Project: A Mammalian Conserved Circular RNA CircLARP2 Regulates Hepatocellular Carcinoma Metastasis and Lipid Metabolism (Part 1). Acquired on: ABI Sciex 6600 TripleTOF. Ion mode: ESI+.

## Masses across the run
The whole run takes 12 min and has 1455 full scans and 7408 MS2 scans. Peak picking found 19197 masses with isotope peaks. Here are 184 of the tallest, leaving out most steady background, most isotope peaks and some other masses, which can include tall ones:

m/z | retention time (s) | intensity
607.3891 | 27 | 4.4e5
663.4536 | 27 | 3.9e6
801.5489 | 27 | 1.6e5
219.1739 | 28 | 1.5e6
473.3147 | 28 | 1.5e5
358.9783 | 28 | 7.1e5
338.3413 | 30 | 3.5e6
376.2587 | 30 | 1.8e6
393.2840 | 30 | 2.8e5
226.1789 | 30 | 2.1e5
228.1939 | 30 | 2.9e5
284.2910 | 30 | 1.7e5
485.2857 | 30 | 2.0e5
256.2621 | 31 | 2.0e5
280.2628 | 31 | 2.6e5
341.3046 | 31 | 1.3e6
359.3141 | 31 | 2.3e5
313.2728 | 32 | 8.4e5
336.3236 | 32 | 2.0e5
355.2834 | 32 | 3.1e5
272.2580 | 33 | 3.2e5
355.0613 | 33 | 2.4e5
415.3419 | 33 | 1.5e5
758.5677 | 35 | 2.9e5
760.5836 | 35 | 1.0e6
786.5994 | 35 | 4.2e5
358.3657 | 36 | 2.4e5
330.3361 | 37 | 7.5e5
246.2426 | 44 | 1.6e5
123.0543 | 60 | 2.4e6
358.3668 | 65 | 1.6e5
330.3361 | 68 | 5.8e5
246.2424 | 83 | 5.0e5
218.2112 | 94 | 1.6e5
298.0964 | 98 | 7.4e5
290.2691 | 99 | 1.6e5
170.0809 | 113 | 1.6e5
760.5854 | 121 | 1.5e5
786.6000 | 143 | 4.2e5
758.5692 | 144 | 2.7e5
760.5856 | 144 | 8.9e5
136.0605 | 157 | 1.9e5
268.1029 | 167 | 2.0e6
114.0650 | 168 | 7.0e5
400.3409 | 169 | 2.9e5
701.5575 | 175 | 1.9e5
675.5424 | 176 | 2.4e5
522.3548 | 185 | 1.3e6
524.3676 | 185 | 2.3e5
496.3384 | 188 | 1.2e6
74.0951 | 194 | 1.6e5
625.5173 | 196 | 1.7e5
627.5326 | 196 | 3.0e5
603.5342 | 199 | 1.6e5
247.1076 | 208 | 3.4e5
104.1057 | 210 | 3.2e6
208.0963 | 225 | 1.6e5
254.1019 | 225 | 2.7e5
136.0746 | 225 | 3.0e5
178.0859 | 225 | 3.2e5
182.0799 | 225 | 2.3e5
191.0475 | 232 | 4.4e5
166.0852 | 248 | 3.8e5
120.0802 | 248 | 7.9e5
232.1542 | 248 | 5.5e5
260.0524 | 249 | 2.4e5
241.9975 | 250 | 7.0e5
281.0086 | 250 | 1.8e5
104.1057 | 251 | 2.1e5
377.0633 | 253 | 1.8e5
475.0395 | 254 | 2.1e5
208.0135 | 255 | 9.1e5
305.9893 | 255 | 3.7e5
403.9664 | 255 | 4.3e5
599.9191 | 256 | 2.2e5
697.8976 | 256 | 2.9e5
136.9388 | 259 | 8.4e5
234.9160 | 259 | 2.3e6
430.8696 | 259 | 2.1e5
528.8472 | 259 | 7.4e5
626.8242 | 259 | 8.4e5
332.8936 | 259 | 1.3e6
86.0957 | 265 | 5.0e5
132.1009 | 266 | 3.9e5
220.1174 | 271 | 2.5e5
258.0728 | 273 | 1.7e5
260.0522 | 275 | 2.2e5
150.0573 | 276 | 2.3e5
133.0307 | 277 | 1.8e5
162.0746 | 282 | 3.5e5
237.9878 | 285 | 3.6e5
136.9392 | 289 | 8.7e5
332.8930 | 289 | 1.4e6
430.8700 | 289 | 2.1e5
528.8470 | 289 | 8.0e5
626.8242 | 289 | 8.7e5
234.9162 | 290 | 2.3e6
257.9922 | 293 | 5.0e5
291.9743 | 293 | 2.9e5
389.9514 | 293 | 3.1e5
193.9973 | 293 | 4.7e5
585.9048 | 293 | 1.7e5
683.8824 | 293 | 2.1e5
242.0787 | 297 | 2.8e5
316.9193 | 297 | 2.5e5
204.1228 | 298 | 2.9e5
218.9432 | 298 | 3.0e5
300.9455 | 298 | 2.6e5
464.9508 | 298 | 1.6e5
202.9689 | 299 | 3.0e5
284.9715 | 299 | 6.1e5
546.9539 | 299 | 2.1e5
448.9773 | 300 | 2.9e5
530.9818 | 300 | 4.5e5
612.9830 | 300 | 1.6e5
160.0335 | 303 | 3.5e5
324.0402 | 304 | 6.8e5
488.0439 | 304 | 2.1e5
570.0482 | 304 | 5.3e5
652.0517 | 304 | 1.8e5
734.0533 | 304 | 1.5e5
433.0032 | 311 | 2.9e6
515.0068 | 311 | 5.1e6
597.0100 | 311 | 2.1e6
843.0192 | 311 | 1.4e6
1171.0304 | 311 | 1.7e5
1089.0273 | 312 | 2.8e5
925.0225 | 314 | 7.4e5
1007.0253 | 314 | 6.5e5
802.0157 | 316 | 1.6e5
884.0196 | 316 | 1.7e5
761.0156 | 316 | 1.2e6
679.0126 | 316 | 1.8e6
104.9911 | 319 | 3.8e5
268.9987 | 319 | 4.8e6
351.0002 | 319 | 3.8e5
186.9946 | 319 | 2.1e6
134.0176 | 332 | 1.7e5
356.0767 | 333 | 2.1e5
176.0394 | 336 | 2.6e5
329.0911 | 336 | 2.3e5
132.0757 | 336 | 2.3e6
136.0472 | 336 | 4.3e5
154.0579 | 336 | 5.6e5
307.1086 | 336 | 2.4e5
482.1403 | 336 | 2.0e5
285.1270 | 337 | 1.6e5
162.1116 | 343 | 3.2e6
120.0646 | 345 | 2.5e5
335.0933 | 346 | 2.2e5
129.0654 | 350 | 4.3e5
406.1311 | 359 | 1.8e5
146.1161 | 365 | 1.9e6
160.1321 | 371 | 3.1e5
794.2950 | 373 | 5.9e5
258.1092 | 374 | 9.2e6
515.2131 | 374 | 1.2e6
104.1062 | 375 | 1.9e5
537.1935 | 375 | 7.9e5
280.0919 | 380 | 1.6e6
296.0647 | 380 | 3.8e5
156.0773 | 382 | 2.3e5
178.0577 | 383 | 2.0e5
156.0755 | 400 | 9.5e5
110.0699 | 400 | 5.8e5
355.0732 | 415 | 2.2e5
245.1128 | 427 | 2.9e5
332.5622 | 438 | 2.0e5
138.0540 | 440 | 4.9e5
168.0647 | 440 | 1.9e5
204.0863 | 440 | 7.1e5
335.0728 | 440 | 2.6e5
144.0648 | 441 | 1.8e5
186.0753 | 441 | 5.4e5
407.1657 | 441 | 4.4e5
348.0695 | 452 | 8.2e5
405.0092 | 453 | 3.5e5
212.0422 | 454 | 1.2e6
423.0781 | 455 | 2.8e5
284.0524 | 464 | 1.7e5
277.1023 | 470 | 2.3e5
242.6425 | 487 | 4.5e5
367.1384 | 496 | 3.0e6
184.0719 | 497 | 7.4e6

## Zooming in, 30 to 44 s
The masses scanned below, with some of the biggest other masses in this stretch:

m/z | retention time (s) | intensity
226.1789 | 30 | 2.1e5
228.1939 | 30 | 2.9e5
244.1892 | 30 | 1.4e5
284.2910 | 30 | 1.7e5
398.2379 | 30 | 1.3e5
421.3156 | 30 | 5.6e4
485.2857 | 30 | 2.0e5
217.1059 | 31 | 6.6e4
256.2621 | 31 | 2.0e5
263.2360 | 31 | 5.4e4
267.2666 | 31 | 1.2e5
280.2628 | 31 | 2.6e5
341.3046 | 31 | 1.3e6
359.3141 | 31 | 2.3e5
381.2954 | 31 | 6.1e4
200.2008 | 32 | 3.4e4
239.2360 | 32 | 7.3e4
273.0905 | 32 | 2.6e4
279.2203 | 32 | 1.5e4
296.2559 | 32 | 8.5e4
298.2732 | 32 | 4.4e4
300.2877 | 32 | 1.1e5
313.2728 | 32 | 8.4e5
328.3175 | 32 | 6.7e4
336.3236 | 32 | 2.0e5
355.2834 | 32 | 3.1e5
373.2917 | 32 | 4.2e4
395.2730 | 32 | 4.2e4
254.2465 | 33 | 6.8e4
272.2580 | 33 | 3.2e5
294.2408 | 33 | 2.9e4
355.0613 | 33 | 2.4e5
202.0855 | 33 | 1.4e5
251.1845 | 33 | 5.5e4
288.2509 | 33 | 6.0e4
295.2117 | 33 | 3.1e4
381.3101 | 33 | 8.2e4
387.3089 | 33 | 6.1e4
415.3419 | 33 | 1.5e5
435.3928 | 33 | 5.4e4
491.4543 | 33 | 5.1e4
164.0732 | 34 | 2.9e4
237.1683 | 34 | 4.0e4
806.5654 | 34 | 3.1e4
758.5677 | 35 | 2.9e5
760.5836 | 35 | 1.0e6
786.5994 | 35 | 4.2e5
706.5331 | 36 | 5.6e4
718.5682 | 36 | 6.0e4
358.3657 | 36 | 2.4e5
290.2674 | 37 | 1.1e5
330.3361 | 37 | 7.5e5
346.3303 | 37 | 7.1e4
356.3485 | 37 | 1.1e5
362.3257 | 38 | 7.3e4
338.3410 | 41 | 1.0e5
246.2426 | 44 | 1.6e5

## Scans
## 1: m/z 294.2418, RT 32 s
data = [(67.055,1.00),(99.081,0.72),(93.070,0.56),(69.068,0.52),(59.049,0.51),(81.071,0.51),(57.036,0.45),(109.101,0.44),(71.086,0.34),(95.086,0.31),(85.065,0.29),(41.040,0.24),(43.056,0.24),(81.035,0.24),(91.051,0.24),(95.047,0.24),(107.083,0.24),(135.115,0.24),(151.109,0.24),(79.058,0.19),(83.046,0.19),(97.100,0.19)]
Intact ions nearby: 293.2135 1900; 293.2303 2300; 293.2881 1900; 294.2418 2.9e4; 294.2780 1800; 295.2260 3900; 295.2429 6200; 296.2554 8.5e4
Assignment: Ion C16H33NNaO2+, likely [M+Na]+ of C16H33NO2; structure open. This ion alone may not settle the call. Confidence 0.72.
Assigned peaks: 41.040 = C3H5+; 59.049 = C3H7O+; 67.055 = C5H7+; 71.086 = C5H11+; 81.071 = C6H9+; 83.046 = C3H8NaO+; 85.065 = C5H9O+; 93.070 = C7H9+; 95.047 = C4H8NaO+; 95.086 = C7H11+; 97.100 = C7H13+; 99.081 = C6H11O+; 109.101 = C8H13+; 151.109 = C8H16NaO+

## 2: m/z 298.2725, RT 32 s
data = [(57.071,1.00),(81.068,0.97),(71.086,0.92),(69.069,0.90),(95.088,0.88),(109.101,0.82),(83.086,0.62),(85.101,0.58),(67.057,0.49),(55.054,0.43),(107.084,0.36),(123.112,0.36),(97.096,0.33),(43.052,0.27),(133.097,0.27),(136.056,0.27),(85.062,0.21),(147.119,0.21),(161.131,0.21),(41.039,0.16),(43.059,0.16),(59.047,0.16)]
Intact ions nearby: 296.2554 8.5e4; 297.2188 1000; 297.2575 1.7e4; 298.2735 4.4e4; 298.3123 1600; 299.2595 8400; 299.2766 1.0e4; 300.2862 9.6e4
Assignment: Composition C18H36NO2+; not identified further. Some main peaks are unassigned, so the spectrum may be mixed.

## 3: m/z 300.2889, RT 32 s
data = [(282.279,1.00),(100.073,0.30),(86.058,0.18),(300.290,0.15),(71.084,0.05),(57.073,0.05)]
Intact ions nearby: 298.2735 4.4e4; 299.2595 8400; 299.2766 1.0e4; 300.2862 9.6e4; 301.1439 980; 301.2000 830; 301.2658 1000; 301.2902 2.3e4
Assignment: A weak lead: SPB 18:1;O2, C18H37NO2, [M+H]+. Confidence 0.58.
Assigned peaks: 71.084 = C5H11+; 282.279 = C18H36NO+; 300.290 = C18H38NO2+ (precursor)

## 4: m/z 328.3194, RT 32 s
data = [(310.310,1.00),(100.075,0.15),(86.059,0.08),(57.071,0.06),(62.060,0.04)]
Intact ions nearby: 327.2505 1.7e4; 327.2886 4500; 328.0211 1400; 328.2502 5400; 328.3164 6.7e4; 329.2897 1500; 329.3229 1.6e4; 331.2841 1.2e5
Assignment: Ion C20H42NO2+, likely [M+H]+ of C20H41NO2; structure open. Confidence 0.83.
Assigned peaks: 57.071 = C4H9+; 62.060 = C2H8NO+; 86.059 = C4H8NO+; 100.075 = C5H10NO+; 310.310 = C20H40NO+

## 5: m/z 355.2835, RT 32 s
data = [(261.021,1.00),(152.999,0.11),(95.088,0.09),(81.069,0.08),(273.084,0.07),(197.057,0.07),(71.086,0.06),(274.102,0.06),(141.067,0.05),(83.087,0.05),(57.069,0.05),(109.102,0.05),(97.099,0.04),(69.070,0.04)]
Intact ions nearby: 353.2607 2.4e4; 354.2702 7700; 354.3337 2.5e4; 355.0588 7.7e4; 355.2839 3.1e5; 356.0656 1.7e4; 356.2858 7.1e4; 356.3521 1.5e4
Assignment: Best ion formula, uncertain: C21H39O4+. This ion alone may not settle the call. Some main peaks are unassigned, so the spectrum may be mixed.

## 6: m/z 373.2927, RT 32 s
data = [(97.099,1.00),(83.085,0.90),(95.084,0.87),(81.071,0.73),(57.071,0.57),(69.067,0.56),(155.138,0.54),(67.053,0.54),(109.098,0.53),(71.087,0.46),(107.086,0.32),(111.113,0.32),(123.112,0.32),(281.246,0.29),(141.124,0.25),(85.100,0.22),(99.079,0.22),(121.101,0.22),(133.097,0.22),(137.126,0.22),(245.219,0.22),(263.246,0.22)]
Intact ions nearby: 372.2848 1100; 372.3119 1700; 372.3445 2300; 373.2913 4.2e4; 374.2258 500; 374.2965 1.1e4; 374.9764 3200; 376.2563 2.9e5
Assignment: Composition C21H41O5+; not identified further. A better scan would help confirm this. Some main peaks are unassigned, so the spectrum may be mixed.

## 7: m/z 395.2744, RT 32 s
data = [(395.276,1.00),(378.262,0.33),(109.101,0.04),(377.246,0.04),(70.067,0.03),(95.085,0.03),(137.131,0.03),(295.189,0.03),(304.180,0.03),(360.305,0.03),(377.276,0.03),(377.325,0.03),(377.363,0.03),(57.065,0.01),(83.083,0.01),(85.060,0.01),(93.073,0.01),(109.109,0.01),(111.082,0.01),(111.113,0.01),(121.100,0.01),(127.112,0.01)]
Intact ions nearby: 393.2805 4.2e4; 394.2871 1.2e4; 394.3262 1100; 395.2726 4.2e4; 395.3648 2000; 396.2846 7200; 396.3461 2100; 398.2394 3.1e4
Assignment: Composition C21H40NaO5+; not identified further. This ion alone may not settle the call.

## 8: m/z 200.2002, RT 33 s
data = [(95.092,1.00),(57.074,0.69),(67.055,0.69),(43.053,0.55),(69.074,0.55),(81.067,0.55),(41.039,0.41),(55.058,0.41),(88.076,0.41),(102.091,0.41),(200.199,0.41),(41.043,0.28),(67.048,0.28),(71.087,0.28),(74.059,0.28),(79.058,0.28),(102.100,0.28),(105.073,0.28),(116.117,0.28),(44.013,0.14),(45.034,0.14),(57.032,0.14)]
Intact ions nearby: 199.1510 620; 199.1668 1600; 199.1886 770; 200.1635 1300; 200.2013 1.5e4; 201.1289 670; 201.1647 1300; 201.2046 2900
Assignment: Composition C12H26NO+; not identified further. A better scan would help confirm this. Some main peaks are unassigned, so the spectrum may be mixed.

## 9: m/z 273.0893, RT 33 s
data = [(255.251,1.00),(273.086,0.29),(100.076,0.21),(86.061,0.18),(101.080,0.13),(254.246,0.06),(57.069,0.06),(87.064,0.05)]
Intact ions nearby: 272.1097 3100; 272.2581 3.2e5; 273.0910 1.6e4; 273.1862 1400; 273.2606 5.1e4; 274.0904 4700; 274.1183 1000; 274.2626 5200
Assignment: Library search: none. Formula: undetermined. Small ions: 100.076 C5H10NO+, 86.061 C4H8NO+, 57.069 C4H9+. The spectrum may be mixed.

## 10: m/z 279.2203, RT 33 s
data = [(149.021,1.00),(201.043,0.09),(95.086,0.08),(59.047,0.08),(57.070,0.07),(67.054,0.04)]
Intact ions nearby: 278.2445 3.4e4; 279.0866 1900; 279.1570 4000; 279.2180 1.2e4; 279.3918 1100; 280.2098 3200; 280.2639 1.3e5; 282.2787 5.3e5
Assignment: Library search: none. Formula: undetermined. Small ions: 57.070 C4H9+.

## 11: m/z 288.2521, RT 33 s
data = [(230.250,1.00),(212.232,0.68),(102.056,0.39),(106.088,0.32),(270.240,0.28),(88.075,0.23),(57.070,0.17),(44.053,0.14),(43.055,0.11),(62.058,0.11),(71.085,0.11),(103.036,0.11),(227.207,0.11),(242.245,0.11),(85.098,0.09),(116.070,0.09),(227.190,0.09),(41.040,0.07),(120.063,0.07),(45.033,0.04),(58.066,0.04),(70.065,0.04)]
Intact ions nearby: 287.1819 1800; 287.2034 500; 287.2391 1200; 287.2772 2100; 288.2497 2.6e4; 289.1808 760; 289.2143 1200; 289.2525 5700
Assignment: Composition C16H34NO3+; not identified further. A better scan would help confirm this.

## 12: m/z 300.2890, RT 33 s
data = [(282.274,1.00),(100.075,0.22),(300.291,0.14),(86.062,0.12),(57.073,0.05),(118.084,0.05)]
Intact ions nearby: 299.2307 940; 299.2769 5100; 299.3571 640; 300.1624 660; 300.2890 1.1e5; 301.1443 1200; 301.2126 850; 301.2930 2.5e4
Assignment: Composition C18H38NO2+; not identified further. A better scan would help confirm this.

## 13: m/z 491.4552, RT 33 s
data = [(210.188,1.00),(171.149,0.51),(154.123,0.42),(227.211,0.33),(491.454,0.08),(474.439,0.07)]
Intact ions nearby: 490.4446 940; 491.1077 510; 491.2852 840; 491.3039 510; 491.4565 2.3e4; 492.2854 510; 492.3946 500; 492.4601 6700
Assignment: Composition C31H59N2O2+; not identified further. Confidence 0.94.
Assigned peaks: 154.123 = C9H16NO+; 171.149 = C9H19N2O+; 227.211 = C13H27N2O+; 491.454 = C31H59N2O2+ (precursor)

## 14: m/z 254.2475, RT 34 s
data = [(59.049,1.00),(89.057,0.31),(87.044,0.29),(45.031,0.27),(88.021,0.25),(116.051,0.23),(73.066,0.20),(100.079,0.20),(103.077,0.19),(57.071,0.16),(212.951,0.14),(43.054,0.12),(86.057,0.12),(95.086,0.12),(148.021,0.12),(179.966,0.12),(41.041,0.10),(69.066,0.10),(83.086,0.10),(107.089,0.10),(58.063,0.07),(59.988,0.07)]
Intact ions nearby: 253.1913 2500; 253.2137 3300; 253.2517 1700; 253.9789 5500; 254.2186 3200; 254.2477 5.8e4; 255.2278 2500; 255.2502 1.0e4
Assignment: Composition C16H32NO+; not identified further. This ion alone may not settle the call.

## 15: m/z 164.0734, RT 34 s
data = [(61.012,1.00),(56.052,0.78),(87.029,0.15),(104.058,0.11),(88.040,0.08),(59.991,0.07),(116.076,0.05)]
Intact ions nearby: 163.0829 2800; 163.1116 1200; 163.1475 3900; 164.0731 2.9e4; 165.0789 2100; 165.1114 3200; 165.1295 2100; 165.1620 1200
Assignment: Composition C6H14NO2S+; not identified further. Some main peaks are unassigned, so the spectrum may be mixed.

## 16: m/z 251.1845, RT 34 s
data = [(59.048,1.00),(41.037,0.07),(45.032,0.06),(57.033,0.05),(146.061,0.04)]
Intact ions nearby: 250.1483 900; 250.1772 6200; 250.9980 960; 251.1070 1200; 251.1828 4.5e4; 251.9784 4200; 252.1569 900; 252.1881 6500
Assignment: Best ion formula, uncertain: C12H27O5+. A better scan would help confirm this. Confidence 0.73.
Assigned peaks: 41.037 = C3H5+; 45.032 = C2H5O+; 57.033 = C3H5O+; 59.048 = C3H7O+
Structure candidates for C12H26O5 [M+H]+, most likely first: Tetrapropylene glycol, CC(O)COC(C)COC(C)COC(C)CO (25%); CC(O)COC(C)COCC(C)OCC(C)O (3%); not listed (72%)

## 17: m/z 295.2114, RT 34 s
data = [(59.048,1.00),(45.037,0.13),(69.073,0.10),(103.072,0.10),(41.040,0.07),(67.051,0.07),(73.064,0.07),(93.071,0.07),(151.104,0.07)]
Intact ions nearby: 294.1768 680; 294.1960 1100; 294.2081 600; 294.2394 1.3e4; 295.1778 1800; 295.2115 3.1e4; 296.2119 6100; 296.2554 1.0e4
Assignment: Ion C14H31O6+, likely [M+H]+ of C14H30O6; structure open. Confidence 0.76.
Assigned peaks: 41.040 = C3H5+; 59.048 = C3H7O+; 73.064 = C4H9O+; 93.071 = C7H9+

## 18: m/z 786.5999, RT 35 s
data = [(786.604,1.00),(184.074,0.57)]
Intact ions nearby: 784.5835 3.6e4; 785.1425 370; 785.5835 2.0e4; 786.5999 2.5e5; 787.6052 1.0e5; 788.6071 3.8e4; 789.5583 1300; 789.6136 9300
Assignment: Composition C44H85NO8P+; not identified further. Confidence 1.00.

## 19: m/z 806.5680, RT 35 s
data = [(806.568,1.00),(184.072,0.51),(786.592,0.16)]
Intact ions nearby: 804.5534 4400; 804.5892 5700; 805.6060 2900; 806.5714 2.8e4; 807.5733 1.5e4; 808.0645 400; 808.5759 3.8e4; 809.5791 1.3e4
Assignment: Ion C46H81NO8P+, likely [M+H]+ of C46H80NO8P; structure open. A better scan would help confirm this. Confidence 0.75.
Assigned peaks: 184.072 = C5H15NO4P+; 806.568 = C46H81NO8P+ (precursor)

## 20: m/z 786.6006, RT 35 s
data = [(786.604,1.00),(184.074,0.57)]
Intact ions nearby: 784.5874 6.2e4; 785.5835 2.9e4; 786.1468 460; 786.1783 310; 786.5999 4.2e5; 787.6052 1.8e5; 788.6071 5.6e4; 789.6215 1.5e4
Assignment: Composition C44H85NO8P+; not identified further. A better scan would help confirm this. Confidence 0.98.

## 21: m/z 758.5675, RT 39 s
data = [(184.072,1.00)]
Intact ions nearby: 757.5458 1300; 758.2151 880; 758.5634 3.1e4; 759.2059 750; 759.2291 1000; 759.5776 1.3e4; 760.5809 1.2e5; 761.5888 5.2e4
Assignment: Fragments are those of a phosphatidylcholine. Mass fits PC 34:2, C42H80NO8P, as [M+H]+.
Assigned peaks: 184.072 = C5H15NO4P+

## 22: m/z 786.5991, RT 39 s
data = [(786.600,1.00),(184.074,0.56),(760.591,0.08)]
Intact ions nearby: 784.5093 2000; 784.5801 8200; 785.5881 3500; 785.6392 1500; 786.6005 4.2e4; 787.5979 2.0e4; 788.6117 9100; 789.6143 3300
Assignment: Lipid: PC 36:2 (C44H84NO8P, [M+H]+).

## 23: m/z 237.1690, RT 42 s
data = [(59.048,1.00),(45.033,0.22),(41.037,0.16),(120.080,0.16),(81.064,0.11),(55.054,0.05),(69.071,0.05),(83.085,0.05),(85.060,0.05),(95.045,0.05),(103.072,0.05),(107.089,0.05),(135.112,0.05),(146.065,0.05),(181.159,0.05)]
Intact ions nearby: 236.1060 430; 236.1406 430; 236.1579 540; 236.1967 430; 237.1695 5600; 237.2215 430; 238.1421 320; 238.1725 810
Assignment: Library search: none. Ranked ion formulas (unconfirmed): C11H25O5+, score 0.60; C12H21N4O+, score 0.14. The first would be C11H24O5 as [M+H]+. If C11H25O5+: assigned ions: 83.085 C6H11+, 69.071 C5H9+, 59.048 C3H7O+, 55.054 C4H7+, 45.033 C2H5O+, 41.037 C3H5+.

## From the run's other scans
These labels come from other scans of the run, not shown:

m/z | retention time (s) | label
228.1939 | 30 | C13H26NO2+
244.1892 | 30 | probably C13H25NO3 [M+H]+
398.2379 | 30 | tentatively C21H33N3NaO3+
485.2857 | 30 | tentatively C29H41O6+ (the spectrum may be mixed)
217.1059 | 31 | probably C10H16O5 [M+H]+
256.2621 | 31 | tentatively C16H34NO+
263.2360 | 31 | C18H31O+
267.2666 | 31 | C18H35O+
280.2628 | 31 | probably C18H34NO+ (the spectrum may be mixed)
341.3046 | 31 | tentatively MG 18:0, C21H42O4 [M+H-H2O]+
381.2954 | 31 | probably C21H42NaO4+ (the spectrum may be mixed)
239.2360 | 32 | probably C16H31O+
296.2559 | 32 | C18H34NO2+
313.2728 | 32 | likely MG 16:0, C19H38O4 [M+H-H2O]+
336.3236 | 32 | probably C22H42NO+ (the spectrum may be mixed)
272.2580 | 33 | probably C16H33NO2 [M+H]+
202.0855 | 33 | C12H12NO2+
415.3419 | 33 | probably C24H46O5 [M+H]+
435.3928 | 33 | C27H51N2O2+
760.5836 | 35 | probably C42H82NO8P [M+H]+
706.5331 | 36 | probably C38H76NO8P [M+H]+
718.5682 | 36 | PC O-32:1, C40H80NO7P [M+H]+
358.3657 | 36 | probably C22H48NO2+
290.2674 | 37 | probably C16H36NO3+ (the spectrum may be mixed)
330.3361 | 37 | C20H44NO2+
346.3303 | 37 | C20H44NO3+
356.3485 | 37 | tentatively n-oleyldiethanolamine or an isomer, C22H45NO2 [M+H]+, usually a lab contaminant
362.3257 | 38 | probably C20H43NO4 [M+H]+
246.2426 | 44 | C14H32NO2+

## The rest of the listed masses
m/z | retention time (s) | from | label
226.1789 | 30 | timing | probably [M+H-H2O]+ of the molecule that gives 244.1892 (C13H25NO3)
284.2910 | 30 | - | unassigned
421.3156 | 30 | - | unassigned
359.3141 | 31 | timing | probably [M+H]+ of the molecule that gives 341.3046 (tentatively MG 18:0)
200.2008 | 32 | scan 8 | probably C12H26NO+ (the spectrum may be mixed)
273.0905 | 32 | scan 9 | unassigned
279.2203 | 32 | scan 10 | unassigned
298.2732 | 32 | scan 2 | probably C18H36NO2+ (the spectrum may be mixed)
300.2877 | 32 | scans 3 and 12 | tentatively SPB 18:1;O2, C18H37NO2 [M+H]+
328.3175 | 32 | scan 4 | probably C20H41NO2 [M+H]+
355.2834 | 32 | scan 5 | tentatively C21H39O4+ (the spectrum may be mixed)
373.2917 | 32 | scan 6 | probably C21H41O5+ (the spectrum may be mixed)
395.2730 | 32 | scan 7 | probably C21H40NaO5+
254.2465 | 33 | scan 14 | probably C16H32NO+
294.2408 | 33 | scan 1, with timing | probably [M+Na]+ of the molecule that gives 272.2580 (C16H33NO2)
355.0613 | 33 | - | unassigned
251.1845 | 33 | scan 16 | tentatively C12H27O5+
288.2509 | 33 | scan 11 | probably C16H34NO3+
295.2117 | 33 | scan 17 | probably C14H30O6 [M+H]+
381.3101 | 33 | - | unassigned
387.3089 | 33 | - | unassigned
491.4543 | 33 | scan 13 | C31H59N2O2+
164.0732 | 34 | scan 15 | probably C6H14NO2S+ (the spectrum may be mixed)
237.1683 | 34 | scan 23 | unassigned
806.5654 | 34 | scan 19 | probably C46H80NO8P [M+H]+
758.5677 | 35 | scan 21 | PC 34:2, C42H80NO8P [M+H]+
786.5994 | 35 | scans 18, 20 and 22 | PC 36:2, C44H84NO8P [M+H]+
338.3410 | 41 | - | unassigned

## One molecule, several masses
- At 30 s, 2 masses probably come from one molecule, C13H25NO3: 244.1892 [M+H]+ and 226.1789 [M+H-H2O]+.
- At 31 s, 2 masses probably come from one molecule, tentatively MG 18:0 (C21H42O4): 341.3046 [M+H-H2O]+ and 359.3141 [M+H]+.
- At 33 s, 2 masses probably come from one molecule, C16H33NO2: 272.2580 [M+H]+ and 294.2408 [M+Na]+.